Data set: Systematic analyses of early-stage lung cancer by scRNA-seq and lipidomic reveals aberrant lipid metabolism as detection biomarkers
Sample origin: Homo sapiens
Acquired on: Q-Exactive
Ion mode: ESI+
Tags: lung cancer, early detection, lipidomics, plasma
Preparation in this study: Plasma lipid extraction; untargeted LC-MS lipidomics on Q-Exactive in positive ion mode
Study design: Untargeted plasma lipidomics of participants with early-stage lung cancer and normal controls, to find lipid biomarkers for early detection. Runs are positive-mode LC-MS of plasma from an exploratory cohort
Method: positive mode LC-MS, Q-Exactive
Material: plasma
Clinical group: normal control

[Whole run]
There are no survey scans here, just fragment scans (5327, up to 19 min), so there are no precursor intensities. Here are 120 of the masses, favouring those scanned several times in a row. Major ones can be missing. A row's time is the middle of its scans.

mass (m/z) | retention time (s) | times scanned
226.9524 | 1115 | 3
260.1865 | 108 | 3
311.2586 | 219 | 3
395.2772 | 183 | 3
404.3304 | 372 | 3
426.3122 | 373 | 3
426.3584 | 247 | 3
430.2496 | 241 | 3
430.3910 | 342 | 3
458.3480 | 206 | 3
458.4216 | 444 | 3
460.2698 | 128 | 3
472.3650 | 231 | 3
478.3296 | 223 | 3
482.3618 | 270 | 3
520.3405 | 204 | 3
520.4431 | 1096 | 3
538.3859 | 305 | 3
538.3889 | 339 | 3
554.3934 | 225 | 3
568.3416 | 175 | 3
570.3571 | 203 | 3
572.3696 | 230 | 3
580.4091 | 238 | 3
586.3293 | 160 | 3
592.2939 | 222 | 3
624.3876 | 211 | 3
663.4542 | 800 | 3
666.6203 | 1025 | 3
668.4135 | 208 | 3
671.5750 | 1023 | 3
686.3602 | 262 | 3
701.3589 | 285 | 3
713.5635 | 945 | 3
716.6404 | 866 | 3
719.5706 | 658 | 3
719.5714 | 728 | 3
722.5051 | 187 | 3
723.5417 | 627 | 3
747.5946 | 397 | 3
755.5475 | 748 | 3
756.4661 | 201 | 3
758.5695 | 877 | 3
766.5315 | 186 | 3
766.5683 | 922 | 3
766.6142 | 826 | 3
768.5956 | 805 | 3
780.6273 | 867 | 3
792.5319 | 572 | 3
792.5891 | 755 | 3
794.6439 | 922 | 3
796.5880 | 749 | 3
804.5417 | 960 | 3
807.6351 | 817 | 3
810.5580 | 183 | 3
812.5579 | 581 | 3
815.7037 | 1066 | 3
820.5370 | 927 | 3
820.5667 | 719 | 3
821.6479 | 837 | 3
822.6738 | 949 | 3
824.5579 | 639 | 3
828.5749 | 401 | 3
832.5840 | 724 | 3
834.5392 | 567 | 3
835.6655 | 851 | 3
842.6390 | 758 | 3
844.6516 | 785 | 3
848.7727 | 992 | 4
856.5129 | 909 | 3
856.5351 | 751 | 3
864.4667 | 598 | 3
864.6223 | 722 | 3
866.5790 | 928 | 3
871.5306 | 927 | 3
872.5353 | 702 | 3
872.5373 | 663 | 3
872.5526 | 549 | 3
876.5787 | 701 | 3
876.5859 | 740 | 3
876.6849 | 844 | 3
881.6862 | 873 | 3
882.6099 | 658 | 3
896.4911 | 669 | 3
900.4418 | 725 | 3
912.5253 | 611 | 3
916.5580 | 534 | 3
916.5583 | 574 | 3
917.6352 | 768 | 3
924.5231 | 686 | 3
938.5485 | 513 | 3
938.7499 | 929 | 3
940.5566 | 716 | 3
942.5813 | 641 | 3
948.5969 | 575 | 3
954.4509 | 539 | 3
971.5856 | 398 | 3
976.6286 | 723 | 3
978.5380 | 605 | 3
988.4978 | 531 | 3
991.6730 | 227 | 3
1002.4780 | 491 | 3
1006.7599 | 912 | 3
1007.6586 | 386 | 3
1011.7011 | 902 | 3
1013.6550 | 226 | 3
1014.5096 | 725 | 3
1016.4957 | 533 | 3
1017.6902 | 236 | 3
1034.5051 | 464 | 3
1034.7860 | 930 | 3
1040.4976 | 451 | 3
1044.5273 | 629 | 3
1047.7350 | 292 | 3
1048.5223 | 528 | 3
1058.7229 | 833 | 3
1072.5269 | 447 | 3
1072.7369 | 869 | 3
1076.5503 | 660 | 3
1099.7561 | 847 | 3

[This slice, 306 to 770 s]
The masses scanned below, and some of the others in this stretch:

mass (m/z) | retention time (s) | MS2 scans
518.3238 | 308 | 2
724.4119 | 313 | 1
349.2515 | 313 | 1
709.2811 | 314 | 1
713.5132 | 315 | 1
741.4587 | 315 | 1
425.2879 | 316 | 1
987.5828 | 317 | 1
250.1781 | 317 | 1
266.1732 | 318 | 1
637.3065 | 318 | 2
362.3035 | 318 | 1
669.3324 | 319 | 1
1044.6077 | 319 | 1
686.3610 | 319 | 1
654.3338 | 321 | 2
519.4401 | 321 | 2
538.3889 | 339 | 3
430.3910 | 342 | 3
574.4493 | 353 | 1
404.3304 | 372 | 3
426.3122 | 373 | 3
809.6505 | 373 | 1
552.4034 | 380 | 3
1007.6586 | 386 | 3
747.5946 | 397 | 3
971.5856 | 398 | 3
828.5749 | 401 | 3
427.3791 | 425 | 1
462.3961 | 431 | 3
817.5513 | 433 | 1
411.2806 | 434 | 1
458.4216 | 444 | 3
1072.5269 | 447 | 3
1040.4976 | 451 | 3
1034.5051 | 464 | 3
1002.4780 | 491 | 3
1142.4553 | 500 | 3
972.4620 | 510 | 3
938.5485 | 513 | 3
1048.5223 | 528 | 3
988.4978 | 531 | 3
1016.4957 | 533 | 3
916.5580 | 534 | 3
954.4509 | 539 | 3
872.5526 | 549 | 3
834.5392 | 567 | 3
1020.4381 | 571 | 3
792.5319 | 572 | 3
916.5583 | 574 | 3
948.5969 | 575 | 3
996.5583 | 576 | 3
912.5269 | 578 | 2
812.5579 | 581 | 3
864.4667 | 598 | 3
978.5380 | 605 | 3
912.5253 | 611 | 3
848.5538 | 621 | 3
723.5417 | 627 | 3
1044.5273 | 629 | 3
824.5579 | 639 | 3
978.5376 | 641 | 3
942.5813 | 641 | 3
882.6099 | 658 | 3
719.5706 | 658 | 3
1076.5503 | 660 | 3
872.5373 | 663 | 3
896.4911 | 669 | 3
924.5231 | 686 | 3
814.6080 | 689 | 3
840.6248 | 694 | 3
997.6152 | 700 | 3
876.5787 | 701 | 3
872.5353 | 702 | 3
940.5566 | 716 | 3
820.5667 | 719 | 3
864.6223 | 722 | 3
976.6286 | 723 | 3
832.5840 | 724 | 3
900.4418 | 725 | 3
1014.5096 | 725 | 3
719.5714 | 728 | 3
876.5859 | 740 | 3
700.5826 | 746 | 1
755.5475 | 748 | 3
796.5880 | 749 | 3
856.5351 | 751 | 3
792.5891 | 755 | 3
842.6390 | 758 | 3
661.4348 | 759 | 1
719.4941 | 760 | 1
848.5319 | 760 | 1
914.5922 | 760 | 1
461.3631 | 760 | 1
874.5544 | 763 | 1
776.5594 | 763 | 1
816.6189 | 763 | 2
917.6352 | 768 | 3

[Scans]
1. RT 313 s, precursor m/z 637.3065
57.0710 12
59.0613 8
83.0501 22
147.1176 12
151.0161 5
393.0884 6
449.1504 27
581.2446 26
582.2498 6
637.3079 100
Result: Likely formula C33H50O8P2 ([M+H]+, ion C33H51O8P2+).
Peak assignments: 57.0710 C4H9+ | 83.0501 C5H7O+ | 147.1176 C11H15+ | 151.0161 C4H8O4P+ | 393.0884 C15H23O8P2+ | 449.1504 C19H31O8P2+ | 581.2446 C29H43O8P2+ (loss of C4H8) | 637.3079 precursor
Ranked candidates for C33H50O8P2 [M+H]+: CC(C)(C)c1ccc(OP2(=O)OCC3(CO2)COP(=O)(Oc2ccc(C(C)(C)C)cc2C(C)(C)C)OC3)c(C(C)(C)C)c1 43% | other 57%

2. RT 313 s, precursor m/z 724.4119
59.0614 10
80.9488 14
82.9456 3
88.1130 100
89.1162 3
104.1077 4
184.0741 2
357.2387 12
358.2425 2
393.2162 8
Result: Low-mass fragments fit 88.1130 C5H14N+, 59.0614 C2H7N2+.

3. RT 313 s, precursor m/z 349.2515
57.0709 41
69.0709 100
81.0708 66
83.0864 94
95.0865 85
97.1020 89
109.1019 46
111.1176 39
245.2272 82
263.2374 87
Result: Likely formula C19H37ClO3 ([M+H]+, ion C19H38ClO3+). This ion alone may not settle the call.
Peak assignments: 57.0709 C4H9+ | 69.0709 C5H9+ | 81.0708 C6H9+ | 83.0864 C6H11+ | 95.0865 C7H11+ | 97.1020 C7H13+ | 109.1019 C8H13+ | 111.1176 C8H15+ | 245.2272 C18H29+ | 263.2374 C18H31O+

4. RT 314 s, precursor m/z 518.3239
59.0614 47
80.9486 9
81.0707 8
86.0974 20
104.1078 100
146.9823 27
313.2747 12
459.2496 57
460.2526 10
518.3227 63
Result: A weak lead: LPC 16:0, C24H50NO7P, [M+Na]+.
Peak assignments: 81.0707 C6H9+ | 86.0974 C5H12N+ | 104.1078 C5H14NO+ | 146.9823 C2H5NaO4P+ | 313.2747 C19H37O3+ | 459.2496 C21H41NaO7P+ (loss of C3H9N) | 518.3227 precursor

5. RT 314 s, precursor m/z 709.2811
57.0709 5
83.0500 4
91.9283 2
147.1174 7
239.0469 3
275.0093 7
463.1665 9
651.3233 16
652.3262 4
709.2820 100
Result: Low-mass fragments fit 147.1174 C11H15+, 57.0709 C4H9+.

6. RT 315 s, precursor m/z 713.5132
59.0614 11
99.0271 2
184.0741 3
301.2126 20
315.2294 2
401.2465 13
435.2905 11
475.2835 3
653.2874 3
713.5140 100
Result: Low-mass fragments fit 59.0614 C2H7N2+.

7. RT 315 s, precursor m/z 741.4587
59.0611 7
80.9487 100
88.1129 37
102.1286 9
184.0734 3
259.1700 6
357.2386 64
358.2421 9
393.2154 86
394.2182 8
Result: Low-mass fragments fit 102.1286 C6H16N+, 88.1129 C5H14N+, 59.0611 C2H7N2+.

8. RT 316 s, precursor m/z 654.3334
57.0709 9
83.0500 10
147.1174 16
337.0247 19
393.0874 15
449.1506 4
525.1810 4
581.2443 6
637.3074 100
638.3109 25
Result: Elutes with scan 1, and the two masses fit one molecule, C33H50O8P2, as [M+H]+ there and [M+NH4]+ here. [M+NH4]+ of C33H50O8P2; best candidate, uncertain: CC(C)(C)c1ccc(OP2(=O)OCC3(CO2)COP(=O)(Oc2ccc(C(C)(C)C)cc2C(C)(C)C)OC3)c(C(C)(C)C)c1.
Peak assignments: 57.0709 C4H9+ | 83.0500 C5H7O+ | 147.1174 C11H15+ | 393.0874 C15H23O8P2+ | 449.1506 C19H31O8P2+ | 525.1810 C25H35O8P2+ | 581.2443 C29H43O8P2+ (loss of C4H11N) | 637.3074 C33H51O8P2+ (loss of NH3)
Ranked candidates for C33H50O8P2 [M+NH4]+: CC(C)(C)c1ccc(OP2(=O)OCC3(CO2)COP(=O)(Oc2ccc(C(C)(C)C)cc2C(C)(C)C)OC3)c(C(C)(C)C)c1 63% | other 37%

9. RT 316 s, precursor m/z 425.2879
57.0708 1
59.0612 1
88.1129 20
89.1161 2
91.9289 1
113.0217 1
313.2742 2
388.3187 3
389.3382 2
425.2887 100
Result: Low-mass fragments fit 88.1129 C5H14N+, 57.0708 C4H9+.

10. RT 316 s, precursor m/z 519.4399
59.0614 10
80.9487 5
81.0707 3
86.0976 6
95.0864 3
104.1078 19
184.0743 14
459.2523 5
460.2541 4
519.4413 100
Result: Low-mass fragments fit 104.1078 C5H14NO+, 95.0864 C7H11+, 86.0976 C5H12N+, 81.0707 C6H9+, 59.0614 C2H7N2+. Often a marker: 104.1078 (choline); isomers are possible.

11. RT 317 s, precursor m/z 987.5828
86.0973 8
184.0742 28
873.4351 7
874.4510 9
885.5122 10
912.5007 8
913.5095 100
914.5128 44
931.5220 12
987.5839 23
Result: Losses from the precursor: C4H8 to 931.5220. Low-mass fragments fit 86.0973 C5H12N+.

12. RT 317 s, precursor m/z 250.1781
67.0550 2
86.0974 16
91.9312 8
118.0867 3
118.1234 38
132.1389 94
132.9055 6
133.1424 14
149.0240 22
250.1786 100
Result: [M+Na]+ of C13H25NO2; a weak lead is 13-aminotridec-8-enoic acid, NCCCCC=CCCCCCCC(=O)O or something close to it. This ion alone may not settle the call.
Peak assignments: 86.0974 C5H12N+ | 118.1234 C6H16NO+ | 132.1389 C7H18NO+ | 250.1786 precursor

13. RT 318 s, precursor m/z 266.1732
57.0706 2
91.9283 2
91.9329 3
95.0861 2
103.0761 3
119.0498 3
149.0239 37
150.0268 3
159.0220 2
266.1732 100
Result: Composition C13H25NNaO3+; not identified further. This ion alone may not settle the call.

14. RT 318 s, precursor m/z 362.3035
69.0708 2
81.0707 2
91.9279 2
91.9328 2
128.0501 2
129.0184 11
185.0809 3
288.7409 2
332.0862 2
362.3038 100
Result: Low-mass fragments fit 128.0501 C9H6N+, 81.0707 C6H9+, 69.0708 C5H9+.

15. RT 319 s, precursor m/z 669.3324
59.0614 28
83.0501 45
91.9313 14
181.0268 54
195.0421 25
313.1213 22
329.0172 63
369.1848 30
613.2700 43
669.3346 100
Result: Likely formula C34H54O9P2 ([M+H]+, ion C34H55O9P2+). A better scan would help confirm this.
Peak assignments: 83.0501 C5H7O+ | 181.0268 C5H10O5P+ | 195.0421 C6H12O5P+ | 313.1213 C15H22O5P+ | 369.1848 C19H30O5P+ | 613.2700 C30H47O9P2+ (loss of C4H8) | 669.3346 precursor
Ranked candidates for C34H54O9P2 [M+H]+: COP(=O)(OCC1(CO)COP(=O)(Oc2ccc(C(C)(C)C)cc2C(C)(C)C)OC1)Oc1ccc(C(C)(C)C)cc1C(C)(C)C (in silico) 15% | other 85%

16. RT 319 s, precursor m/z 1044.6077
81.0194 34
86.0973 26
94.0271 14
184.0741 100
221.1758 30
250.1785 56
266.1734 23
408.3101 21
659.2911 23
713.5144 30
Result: Low-mass fragments fit 86.0973 C5H12N+.

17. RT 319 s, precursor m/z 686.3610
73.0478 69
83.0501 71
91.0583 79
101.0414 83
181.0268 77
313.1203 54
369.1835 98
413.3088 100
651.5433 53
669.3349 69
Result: Appears at about the same time as scan 15, and together they fit one molecule, C34H54O9P2, as [M+H]+ there and [M+NH4]+ here. So this ion is probably C34H58NO9P2+.
Peak assignments: 83.0501 C5H7O+ | 181.0268 C5H10O5P+ | 313.1203 C15H22O5P+ | 369.1835 C19H30O5P+ | 413.3088 C27H41O3+ | 669.3349 C34H55O9P2+ (loss of NH3)

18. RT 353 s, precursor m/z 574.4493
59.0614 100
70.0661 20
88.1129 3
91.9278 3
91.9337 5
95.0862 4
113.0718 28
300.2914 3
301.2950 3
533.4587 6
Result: Low-mass fragments fit 113.0718 C5H9N2O+, 70.0661 C4H8N+, 59.0614 C2H7N2+. Often a marker: 70.0661 (proline immonium); isomers are possible.

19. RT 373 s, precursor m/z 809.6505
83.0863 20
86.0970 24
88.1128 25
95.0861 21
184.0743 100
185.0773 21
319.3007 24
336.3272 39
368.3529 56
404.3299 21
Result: Low-mass fragments fit 95.0861 C7H11+, 88.1128 C5H14N+, 86.0970 C5H12N+, 83.0863 C6H11+.

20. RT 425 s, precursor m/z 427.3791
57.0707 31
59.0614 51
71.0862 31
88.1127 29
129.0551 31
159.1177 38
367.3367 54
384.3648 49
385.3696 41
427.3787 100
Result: Tentative composition C26H51O4+.
Peak assignments: 57.0707 C4H9+ | 71.0862 C5H11+ | 129.0551 C6H9O3+ | 159.1177 C12H15+ | 385.3696 C24H49O3+ (loss of C2H2O) | 427.3787 precursor

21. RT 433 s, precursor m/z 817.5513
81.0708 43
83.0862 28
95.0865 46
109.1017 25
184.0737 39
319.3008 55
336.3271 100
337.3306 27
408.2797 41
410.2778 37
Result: Low-mass fragments fit 109.1017 C8H13+, 95.0865 C7H11+, 83.0862 C6H11+, 81.0708 C6H9+.

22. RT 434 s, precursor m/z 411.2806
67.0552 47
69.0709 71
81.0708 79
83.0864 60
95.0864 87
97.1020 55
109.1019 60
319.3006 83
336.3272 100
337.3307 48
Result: Low-mass fragments fit 109.1019 C8H13+, 97.1020 C7H13+, 95.0864 C7H11+, 83.0864 C6H11+, 81.0708 C6H9+, 69.0709 C5H9+, 67.0552 C5H7+.

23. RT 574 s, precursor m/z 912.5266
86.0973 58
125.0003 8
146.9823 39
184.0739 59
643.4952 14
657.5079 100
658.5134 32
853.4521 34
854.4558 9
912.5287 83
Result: Low-mass fragments fit 86.0973 C5H12N+.

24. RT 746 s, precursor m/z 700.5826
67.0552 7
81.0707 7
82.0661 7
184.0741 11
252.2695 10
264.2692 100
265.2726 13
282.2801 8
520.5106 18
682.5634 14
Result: Low-mass fragments fit 82.0661 C5H8N+, 81.0707 C6H9+, 67.0552 C5H7+.

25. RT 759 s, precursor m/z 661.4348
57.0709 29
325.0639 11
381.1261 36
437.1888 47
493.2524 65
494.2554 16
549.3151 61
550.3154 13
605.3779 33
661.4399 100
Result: Tentative composition C42H62O4P+.
Peak assignments: 57.0709 C4H9+ | 325.0639 C18H14O4P+ | 381.1261 C22H22O4P+ | 437.1888 C26H30O4P+ | 493.2524 C30H38O4P+ | 549.3151 C34H46O4P+ | 605.3779 C38H54O4P+ (loss of C4H8) | 661.4399 precursor
Ranked candidates for C42H61O4P [M+H]+: CC(C)(C)c1ccc(OP2(=O)Oc3c(cc(C(C)(C)C)cc3C(C)(C)C)-c3cc(C(C)(C)C)cc(C(C)(C)C)c3O2)c(C(C)(C)C)c1 (in silico) 15% | other 85%

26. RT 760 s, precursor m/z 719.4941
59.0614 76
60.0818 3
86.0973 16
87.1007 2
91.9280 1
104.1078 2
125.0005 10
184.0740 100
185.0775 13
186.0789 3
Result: Low-mass fragments fit 86.0973 C5H12N+, 59.0614 C2H7N2+.

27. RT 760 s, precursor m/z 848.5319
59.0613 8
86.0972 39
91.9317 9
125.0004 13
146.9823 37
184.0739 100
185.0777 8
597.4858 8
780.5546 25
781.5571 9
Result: Low-mass fragments fit 86.0972 C5H12N+, 59.0613 C2H7N2+.

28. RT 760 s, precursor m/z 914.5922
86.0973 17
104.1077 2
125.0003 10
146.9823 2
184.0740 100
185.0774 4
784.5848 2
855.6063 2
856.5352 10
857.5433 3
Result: A weak lead: PC 44:10;O2, C52H84NO10P, [M+H]+.
Peak assignments: 86.0973 C5H12N+ | 125.0003 C2H6O4P+ | 856.5352 C49H77O10P+•

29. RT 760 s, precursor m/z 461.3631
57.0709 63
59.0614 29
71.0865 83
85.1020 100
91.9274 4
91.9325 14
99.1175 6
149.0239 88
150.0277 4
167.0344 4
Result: [M+H]+ of C29H48O4; a weak lead is CC(C)CCCCCCCCOC(=O)c1ccccc1C(=O)OCCCCCCCC(C)C or something close to it. Class: Benzene and substituted derivatives.
Peak assignments: 57.0709 C4H9+ | 71.0865 C5H11+ | 85.1020 C6H13+ | 99.1175 C7H15+ | 149.0239 C8H5O3+ | 167.0344 C8H7O4+
Ranked candidates for C29H48O4 [M+H]+: CC(C)CCCCCCCCOC(=O)c1ccccc1C(=O)OCCCCCCCC(C)C 11% | 1-O-decyl 2-O-undecyl benzene-1,2-dicarboxylate, CCCCCCCCCCCOC(=O)c1ccccc1C(=O)OCCCCCCCCCC 8% | CC(C)CCCCCCCCCCOC(=O)c1ccccc1C(=O)OCCCCCC(C)C 5% | 1-O-decyl 2-O-(9-methyldecyl) benzene-1,2-dicarboxylate, CCCCCCCCCCOC(=O)c1ccccc1C(=O)OCCCCCCCCC(C)C 4% | 2-O-(8-methylnonyl) 1-O-undecyl benzene-1,2-dicarboxylate, CCCCCCCCCCCOC(=O)c1ccccc1C(=O)OCCCCCCCC(C)C 3% | other 69%

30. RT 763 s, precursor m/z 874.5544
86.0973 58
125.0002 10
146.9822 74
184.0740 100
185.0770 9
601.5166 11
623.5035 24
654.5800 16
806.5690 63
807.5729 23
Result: Low-mass fragments fit 86.0973 C5H12N+.

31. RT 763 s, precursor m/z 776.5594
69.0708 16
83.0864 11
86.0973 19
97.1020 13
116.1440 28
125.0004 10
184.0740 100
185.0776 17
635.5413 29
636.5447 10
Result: Tentative composition C45H79NO7P+. Class: Glycerophospholipids. A better scan would help confirm this.
Peak assignments: 69.0708 C5H9+ | 83.0864 C6H11+ | 86.0973 C5H12N+ | 97.1020 C7H13+ | 116.1440 C7H18N+ | 125.0004 C2H6O4P+

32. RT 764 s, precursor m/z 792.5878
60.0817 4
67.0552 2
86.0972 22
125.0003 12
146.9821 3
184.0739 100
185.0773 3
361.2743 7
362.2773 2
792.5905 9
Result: Probably PC O-38:6, C46H82NO7P, as [M+H]+.
Peak assignments: 86.0972 C5H12N+ | 125.0003 C2H6O4P+ | 361.2743 C23H37O3+ | 792.5905 precursor

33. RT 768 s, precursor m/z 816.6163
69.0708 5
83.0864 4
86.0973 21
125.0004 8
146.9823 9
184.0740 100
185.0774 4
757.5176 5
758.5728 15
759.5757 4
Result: Low-mass fragments fit 86.0973 C5H12N+, 69.0708 C5H9+.

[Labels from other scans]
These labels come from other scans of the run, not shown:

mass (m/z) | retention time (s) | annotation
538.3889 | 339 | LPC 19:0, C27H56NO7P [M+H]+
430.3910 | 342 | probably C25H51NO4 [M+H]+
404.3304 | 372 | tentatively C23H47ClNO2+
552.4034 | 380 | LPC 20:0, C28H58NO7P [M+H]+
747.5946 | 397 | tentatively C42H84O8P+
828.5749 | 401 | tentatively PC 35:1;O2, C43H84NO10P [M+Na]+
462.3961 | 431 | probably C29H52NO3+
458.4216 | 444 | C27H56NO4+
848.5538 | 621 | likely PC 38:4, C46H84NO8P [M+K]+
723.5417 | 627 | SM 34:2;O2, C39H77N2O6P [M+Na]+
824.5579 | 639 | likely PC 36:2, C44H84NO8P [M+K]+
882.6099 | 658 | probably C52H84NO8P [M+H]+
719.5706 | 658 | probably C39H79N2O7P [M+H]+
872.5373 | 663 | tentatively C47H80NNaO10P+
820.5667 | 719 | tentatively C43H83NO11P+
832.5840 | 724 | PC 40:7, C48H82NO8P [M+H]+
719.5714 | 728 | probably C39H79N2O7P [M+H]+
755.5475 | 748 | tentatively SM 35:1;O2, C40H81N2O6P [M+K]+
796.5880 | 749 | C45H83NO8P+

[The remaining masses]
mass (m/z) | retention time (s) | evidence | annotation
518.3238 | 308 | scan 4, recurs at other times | tentatively LPC 16:0, C24H50NO7P [M+Na]+ (perhaps background, or a peak's tail)
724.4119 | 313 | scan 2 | unknown
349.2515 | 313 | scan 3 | probably C19H37ClO3 [M+H]+
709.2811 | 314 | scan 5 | unknown
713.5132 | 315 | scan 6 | unknown
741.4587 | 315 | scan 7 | unknown
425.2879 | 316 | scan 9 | unknown
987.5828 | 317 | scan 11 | unknown
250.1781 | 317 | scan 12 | tentatively 13-aminotridec-8-enoic acid or an isomer, C13H25NO2 [M+Na]+
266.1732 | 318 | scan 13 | probably C13H25NNaO3+
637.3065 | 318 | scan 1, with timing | probably [M+H]+ of the molecule that gives 654.3338 (C33H50O8P2), usually a lab contaminant
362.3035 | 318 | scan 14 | unknown
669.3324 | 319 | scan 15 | probably C34H54O9P2 [M+H]+
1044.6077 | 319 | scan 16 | unknown
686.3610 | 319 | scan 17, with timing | probably [M+NH4]+ of the molecule that gives 669.3324 (C34H54O9P2)
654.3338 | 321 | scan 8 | tentatively CC(C)(C)c1ccc(OP2(=O)OCC3(CO2)COP(=O)(Oc2ccc(C(C)(C)C)cc2C(C)(C)C)OC3)c(C(C)(C)C)c1, C33H50O8P2 [M+NH4]+, usually a lab contaminant
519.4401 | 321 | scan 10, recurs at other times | unknown (perhaps background, or a peak's tail)
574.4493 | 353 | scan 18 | unknown
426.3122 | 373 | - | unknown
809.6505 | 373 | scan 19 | unknown
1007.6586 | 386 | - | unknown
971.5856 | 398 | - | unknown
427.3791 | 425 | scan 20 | tentatively C26H51O4+
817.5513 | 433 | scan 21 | unknown
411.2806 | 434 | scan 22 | unknown
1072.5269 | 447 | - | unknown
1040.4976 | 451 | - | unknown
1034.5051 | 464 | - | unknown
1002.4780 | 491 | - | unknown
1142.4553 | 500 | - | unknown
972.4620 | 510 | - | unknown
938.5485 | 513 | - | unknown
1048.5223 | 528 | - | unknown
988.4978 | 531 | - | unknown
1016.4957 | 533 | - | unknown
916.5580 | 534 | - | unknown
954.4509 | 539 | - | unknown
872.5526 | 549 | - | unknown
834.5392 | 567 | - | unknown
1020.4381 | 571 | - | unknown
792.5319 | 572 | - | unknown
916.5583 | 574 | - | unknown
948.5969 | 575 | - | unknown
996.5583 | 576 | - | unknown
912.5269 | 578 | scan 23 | unknown
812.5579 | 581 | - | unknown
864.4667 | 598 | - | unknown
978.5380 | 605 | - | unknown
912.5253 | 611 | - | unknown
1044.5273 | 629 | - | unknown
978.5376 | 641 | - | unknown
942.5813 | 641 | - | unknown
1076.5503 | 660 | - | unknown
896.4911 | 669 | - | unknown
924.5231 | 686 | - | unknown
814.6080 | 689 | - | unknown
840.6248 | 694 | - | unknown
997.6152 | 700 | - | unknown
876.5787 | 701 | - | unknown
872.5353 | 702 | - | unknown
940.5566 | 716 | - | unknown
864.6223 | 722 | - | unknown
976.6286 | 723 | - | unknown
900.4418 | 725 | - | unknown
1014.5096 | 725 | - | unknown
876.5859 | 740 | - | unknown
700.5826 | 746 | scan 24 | unknown
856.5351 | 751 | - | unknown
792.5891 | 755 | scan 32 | likely PC O-38:6, C46H82NO7P [M+H]+
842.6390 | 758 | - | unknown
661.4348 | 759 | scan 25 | tentatively C42H62O4P+
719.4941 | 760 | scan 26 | unknown
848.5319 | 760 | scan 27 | unknown
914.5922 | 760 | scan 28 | tentatively PC 44:10;O2, C52H84NO10P [M+H]+
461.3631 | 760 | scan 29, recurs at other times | tentatively CC(C)CCCCCCCCOC(=O)c1ccccc1C(=O)OCCCCCCCC(C)C or an isomer, C29H48O4 [M+H]+, usually a lab contaminant (perhaps background, or a peak's tail)
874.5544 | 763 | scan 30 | unknown
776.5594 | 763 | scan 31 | tentatively C45H79NO7P+
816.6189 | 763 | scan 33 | unknown
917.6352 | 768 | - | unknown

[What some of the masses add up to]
- At 319 s, 2 masses probably come from one molecule, C34H54O9P2: 669.3324 [M+H]+ and 686.3610 [M+NH4]+.
- At 321 s, 2 masses probably come from one molecule, tentatively CC(C)(C)c1ccc(OP2(=O)OCC3(CO2)COP(=O)(Oc2ccc(C(C)(C)C)cc2C(C)(C)C)OC3)c(C(C)(C)C)c1 (C33H50O8P2), usually a lab contaminant: 654.3338 [M+NH4]+ and 637.3065 [M+H]+.